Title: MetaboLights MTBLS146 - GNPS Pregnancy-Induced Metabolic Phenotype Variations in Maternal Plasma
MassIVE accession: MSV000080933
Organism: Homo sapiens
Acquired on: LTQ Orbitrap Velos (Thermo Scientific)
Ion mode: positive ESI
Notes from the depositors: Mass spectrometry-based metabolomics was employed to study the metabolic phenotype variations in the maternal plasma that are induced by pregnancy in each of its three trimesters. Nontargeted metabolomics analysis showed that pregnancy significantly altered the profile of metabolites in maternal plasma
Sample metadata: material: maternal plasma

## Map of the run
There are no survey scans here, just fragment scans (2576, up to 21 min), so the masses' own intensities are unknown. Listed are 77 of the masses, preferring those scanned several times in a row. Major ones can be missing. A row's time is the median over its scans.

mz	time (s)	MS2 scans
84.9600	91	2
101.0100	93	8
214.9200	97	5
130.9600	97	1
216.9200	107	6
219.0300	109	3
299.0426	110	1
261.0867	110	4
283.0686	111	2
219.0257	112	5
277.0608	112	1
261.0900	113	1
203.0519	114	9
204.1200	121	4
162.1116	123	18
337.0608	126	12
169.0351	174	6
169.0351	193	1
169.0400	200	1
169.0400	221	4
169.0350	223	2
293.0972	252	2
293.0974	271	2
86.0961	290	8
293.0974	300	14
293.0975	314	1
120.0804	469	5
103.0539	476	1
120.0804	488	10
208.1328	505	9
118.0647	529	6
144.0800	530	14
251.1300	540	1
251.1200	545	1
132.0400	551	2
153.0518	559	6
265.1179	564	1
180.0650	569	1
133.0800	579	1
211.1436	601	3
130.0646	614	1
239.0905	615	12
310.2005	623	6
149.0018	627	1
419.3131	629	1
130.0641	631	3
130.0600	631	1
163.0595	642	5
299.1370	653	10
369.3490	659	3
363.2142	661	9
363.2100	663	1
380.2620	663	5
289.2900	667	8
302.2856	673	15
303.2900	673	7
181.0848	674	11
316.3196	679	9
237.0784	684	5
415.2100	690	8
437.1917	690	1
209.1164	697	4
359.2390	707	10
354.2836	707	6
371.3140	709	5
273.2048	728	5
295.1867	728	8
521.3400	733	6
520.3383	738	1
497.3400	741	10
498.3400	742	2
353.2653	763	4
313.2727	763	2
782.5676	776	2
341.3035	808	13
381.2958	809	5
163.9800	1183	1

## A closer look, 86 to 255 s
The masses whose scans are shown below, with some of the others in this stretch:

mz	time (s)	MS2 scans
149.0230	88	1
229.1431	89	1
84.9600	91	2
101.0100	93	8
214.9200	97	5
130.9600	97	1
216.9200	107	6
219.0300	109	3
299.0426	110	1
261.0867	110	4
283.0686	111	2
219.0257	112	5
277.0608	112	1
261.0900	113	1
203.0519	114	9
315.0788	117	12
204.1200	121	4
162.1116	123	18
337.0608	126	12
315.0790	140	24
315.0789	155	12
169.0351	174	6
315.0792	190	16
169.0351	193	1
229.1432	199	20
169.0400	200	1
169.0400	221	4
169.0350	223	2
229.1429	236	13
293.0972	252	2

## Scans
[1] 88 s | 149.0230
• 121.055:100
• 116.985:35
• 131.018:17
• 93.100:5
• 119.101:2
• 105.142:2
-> Best ion formula, uncertain: C8H5O3+. This scan alone may not settle the call. Some main peaks are unassigned, so the spectrum may be mixed.

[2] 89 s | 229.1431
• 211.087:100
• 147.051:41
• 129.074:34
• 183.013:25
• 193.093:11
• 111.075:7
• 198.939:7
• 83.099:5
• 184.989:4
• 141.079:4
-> The ion is C12H21O4+. This scan alone may not settle the call. Some main peaks are unassigned, so the spectrum may be mixed.

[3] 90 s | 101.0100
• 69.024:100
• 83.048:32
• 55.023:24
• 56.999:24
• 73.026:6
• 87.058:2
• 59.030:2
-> Reads as inorganic or metal-containing ion. This scan alone may not settle the call. Confidence 0.68.

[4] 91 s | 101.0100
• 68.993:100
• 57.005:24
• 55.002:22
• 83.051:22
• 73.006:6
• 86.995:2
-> Reads as inorganic or metal-containing ion. This scan alone may not settle the call. Confidence 0.78.

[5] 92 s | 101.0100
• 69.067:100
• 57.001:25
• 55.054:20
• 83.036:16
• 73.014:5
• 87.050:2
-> Reads as inorganic or metal-containing ion. This scan alone may not settle the call. Confidence 0.78.

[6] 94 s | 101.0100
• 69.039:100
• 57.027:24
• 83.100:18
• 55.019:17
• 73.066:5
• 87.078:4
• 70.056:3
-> Reads as inorganic or metal-containing ion. This scan alone may not settle the call. Confidence 0.78.

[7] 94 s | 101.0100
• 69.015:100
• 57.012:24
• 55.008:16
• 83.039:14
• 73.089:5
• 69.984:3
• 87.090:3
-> Reads as inorganic or metal-containing ion. This scan alone may not settle the call. Confidence 0.78.

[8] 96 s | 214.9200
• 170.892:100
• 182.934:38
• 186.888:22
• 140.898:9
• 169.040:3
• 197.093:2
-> Reads as inorganic or metal-containing ion. This scan alone may not settle the call. Confidence 0.78.

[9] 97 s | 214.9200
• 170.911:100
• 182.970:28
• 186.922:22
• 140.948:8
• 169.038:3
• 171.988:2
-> Reads as inorganic or metal-containing ion. This scan alone may not settle the call. Confidence 0.78.

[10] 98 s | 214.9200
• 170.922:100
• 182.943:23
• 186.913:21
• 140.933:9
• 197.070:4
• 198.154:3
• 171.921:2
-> Reads as inorganic or metal-containing ion. This scan alone may not settle the call. Confidence 0.78.

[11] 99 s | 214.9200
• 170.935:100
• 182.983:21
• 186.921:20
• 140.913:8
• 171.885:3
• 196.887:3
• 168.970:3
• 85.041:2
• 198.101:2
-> Reads as inorganic or metal-containing ion. Confidence 0.80.

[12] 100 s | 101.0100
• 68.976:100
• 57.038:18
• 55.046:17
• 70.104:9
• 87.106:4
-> Reads as inorganic or metal-containing ion. This scan alone may not settle the call. Confidence 0.78.

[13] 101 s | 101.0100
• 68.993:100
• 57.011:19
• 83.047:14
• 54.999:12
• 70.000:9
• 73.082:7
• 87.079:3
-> Reads as inorganic or metal-containing ion. This scan alone may not settle the call. Confidence 0.78.

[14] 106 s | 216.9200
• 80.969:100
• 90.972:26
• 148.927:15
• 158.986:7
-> Reads as inorganic or metal-containing ion. This scan alone may not settle the call. Confidence 0.78.

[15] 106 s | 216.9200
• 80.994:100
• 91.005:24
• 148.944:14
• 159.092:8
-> Reads as inorganic or metal-containing ion. This scan alone may not settle the call. Confidence 0.78.

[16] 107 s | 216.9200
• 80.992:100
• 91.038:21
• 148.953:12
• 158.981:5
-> Reads as inorganic or metal-containing ion. Confidence 0.80.

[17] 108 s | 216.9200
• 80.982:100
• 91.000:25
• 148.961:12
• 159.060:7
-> Reads as inorganic or metal-containing ion. Confidence 0.65.

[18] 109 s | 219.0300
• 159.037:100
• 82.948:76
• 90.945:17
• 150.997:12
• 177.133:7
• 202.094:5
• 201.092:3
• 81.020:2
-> Reads as inorganic or metal-containing ion. This scan alone may not settle the call. Confidence 0.78.

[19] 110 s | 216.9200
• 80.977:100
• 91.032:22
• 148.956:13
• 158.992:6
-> Reads as inorganic or metal-containing ion. Confidence 0.80.

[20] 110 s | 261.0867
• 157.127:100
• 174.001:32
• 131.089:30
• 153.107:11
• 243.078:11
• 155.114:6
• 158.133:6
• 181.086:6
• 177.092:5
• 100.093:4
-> The ion is C8H18N2NaO4S+. This scan alone may not settle the call. Some main peaks are unassigned, so the spectrum may be mixed.

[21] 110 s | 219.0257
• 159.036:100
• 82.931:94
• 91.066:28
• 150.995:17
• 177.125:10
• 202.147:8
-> Reads as inorganic or metal-containing ion. This scan alone may not settle the call. Confidence 0.78.

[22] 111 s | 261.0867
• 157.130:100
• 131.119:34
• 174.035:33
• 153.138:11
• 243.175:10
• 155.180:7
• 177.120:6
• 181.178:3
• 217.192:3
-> The ion is C8H18N2NaO4S+. This scan alone may not settle the call.

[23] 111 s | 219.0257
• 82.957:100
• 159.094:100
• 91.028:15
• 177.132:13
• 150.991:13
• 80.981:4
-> Reads as inorganic or metal-containing ion. This scan alone may not settle the call. Confidence 0.78.

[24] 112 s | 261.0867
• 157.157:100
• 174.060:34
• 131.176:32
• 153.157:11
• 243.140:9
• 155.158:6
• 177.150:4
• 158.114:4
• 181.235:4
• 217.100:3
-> The ion is C8H18N2NaO4S+. This scan alone may not settle the call. Some main peaks are unassigned, so the spectrum may be mixed.

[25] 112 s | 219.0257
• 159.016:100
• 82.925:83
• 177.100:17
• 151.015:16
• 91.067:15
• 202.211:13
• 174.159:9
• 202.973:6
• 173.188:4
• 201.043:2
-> Reads as inorganic or metal-containing ion. This scan alone may not settle the call. Confidence 0.77.

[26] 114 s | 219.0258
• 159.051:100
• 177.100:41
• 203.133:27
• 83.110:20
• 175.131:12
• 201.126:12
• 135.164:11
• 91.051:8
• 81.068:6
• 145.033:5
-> Reads as inorganic or metal-containing ion. This scan alone may not settle the call. Confidence 0.77.

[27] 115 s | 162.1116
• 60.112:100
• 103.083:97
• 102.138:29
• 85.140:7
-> Best ion formula, uncertain: C7H16NO3+. This scan alone may not settle the call. Some main peaks are unassigned, so the spectrum may be mixed.

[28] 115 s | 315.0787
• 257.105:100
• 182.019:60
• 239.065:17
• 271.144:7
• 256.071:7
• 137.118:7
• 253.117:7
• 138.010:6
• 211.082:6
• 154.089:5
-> Best ion formula, uncertain: C10H16N2NaO8+. This scan alone may not settle the call. Some main peaks are unassigned, so the spectrum may be mixed.

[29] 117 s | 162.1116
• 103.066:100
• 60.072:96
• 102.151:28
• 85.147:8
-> Best ion formula, uncertain: C7H16NO3+. This scan alone may not settle the call. Some main peaks are unassigned, so the spectrum may be mixed.

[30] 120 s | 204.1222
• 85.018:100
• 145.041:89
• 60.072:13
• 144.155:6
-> The ion is C9H18NO4+. This scan alone may not settle the call. Some main peaks are unassigned, so the spectrum may be mixed.

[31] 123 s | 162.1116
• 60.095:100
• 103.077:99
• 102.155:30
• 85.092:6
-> The ion is C7H16NO3+. This scan alone may not settle the call. Some main peaks are unassigned, so the spectrum may be mixed.

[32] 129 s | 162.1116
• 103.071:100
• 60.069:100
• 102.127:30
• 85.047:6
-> Best ion formula, uncertain: C7H16NO3+. This scan alone may not settle the call. Some main peaks are unassigned, so the spectrum may be mixed.

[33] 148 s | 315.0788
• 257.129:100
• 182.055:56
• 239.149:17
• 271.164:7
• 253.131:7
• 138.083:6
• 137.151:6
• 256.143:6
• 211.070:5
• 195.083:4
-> Best ion formula, uncertain: C10H16N2NaO8+. This scan alone may not settle the call. Some main peaks are unassigned, so the spectrum may be mixed.

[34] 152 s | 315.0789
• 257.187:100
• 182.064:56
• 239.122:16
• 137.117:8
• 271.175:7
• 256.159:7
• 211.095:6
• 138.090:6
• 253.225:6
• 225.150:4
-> Best ion formula, uncertain: C10H16N2NaO8+. This scan alone may not settle the call. Some main peaks are unassigned, so the spectrum may be mixed.

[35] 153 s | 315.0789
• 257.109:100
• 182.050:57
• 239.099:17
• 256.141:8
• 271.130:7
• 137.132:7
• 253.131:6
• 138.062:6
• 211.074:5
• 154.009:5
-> Best ion formula, uncertain: C10H16N2NaO8+. This scan alone may not settle the call. Some main peaks are unassigned, so the spectrum may be mixed.

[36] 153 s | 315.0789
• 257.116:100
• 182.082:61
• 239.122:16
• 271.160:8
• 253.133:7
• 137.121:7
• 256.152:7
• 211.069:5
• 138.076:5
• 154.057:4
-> Best ion formula, uncertain: C10H16N2NaO8+. This scan alone may not settle the call. Some main peaks are unassigned, so the spectrum may be mixed.

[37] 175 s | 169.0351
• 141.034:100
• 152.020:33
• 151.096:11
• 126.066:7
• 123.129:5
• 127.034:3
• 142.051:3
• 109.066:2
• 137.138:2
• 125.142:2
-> Best ion formula, uncertain: C5H5N4O3+. This scan alone may not settle the call. Some main peaks are unassigned, so the spectrum may be mixed.

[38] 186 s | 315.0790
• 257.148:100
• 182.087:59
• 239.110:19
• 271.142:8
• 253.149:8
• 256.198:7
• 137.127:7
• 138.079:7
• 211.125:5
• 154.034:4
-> Best ion formula, uncertain: C10H16N2NaO8+. This scan alone may not settle the call. Some main peaks are unassigned, so the spectrum may be mixed.

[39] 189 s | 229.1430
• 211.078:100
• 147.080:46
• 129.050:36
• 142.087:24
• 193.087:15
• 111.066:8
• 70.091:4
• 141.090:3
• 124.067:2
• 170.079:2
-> Best ion formula, uncertain: C12H21O4+. This scan alone may not settle the call. Some main peaks are unassigned, so the spectrum may be mixed.

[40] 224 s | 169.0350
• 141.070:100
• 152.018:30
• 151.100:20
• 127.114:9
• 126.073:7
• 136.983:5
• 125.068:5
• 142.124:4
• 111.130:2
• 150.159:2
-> The ion is C5H5N4O3+. This scan alone may not settle the call. Some main peaks are unassigned, so the spectrum may be mixed.

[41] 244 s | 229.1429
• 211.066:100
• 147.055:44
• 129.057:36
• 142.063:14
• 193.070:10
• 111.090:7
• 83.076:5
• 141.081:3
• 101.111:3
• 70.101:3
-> Best ion formula, uncertain: C12H21O4+. This scan alone may not settle the call. Some main peaks are unassigned, so the spectrum may be mixed.

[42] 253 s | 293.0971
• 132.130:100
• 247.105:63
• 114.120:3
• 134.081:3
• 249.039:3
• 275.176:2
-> Best ion formula, uncertain: C10H17N2O8+. Another ion of the same compound would help confirm this. Some main peaks are unassigned, so the spectrum may be mixed.

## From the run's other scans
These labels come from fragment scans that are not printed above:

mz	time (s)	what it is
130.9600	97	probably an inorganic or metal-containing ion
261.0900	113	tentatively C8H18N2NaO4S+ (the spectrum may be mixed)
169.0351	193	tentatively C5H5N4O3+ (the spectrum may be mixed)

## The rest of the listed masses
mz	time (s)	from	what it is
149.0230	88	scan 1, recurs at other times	tentatively C8H5O3+ (the spectrum may be mixed) (perhaps background, or a peak's tail)
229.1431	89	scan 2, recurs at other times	probably C12H21O4+ (the spectrum may be mixed) (perhaps background, or a peak's tail)
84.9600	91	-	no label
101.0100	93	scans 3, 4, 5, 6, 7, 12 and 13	probably an inorganic or metal-containing ion
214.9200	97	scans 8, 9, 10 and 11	probably an inorganic or metal-containing ion
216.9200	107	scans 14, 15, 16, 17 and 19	probably an inorganic or metal-containing ion
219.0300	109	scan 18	probably an inorganic or metal-containing ion
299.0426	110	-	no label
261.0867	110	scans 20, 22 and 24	probably C8H18N2NaO4S+ (the spectrum may be mixed)
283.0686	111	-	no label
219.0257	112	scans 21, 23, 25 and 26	probably an inorganic or metal-containing ion
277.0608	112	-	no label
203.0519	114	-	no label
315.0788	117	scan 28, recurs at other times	tentatively C10H16N2NaO8+ (the spectrum may be mixed) (perhaps background, or a peak's tail)
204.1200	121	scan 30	probably C9H18NO4+ (the spectrum may be mixed)
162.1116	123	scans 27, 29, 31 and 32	tentatively C7H16NO3+ (the spectrum may be mixed)
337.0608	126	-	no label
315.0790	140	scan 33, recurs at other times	tentatively C10H16N2NaO8+ (the spectrum may be mixed) (perhaps background, or a peak's tail)
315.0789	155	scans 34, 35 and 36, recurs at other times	tentatively C10H16N2NaO8+ (the spectrum may be mixed) (perhaps background, or a peak's tail)
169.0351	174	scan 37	tentatively C5H5N4O3+ (the spectrum may be mixed)
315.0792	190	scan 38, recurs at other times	tentatively C10H16N2NaO8+ (the spectrum may be mixed) (perhaps background, or a peak's tail)
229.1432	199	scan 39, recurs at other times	tentatively C12H21O4+ (the spectrum may be mixed) (perhaps background, or a peak's tail)
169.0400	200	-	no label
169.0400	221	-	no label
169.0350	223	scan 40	probably C5H5N4O3+ (the spectrum may be mixed)
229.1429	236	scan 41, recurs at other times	tentatively C12H21O4+ (the spectrum may be mixed) (perhaps background, or a peak's tail)
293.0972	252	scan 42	tentatively C10H17N2O8+ (the spectrum may be mixed)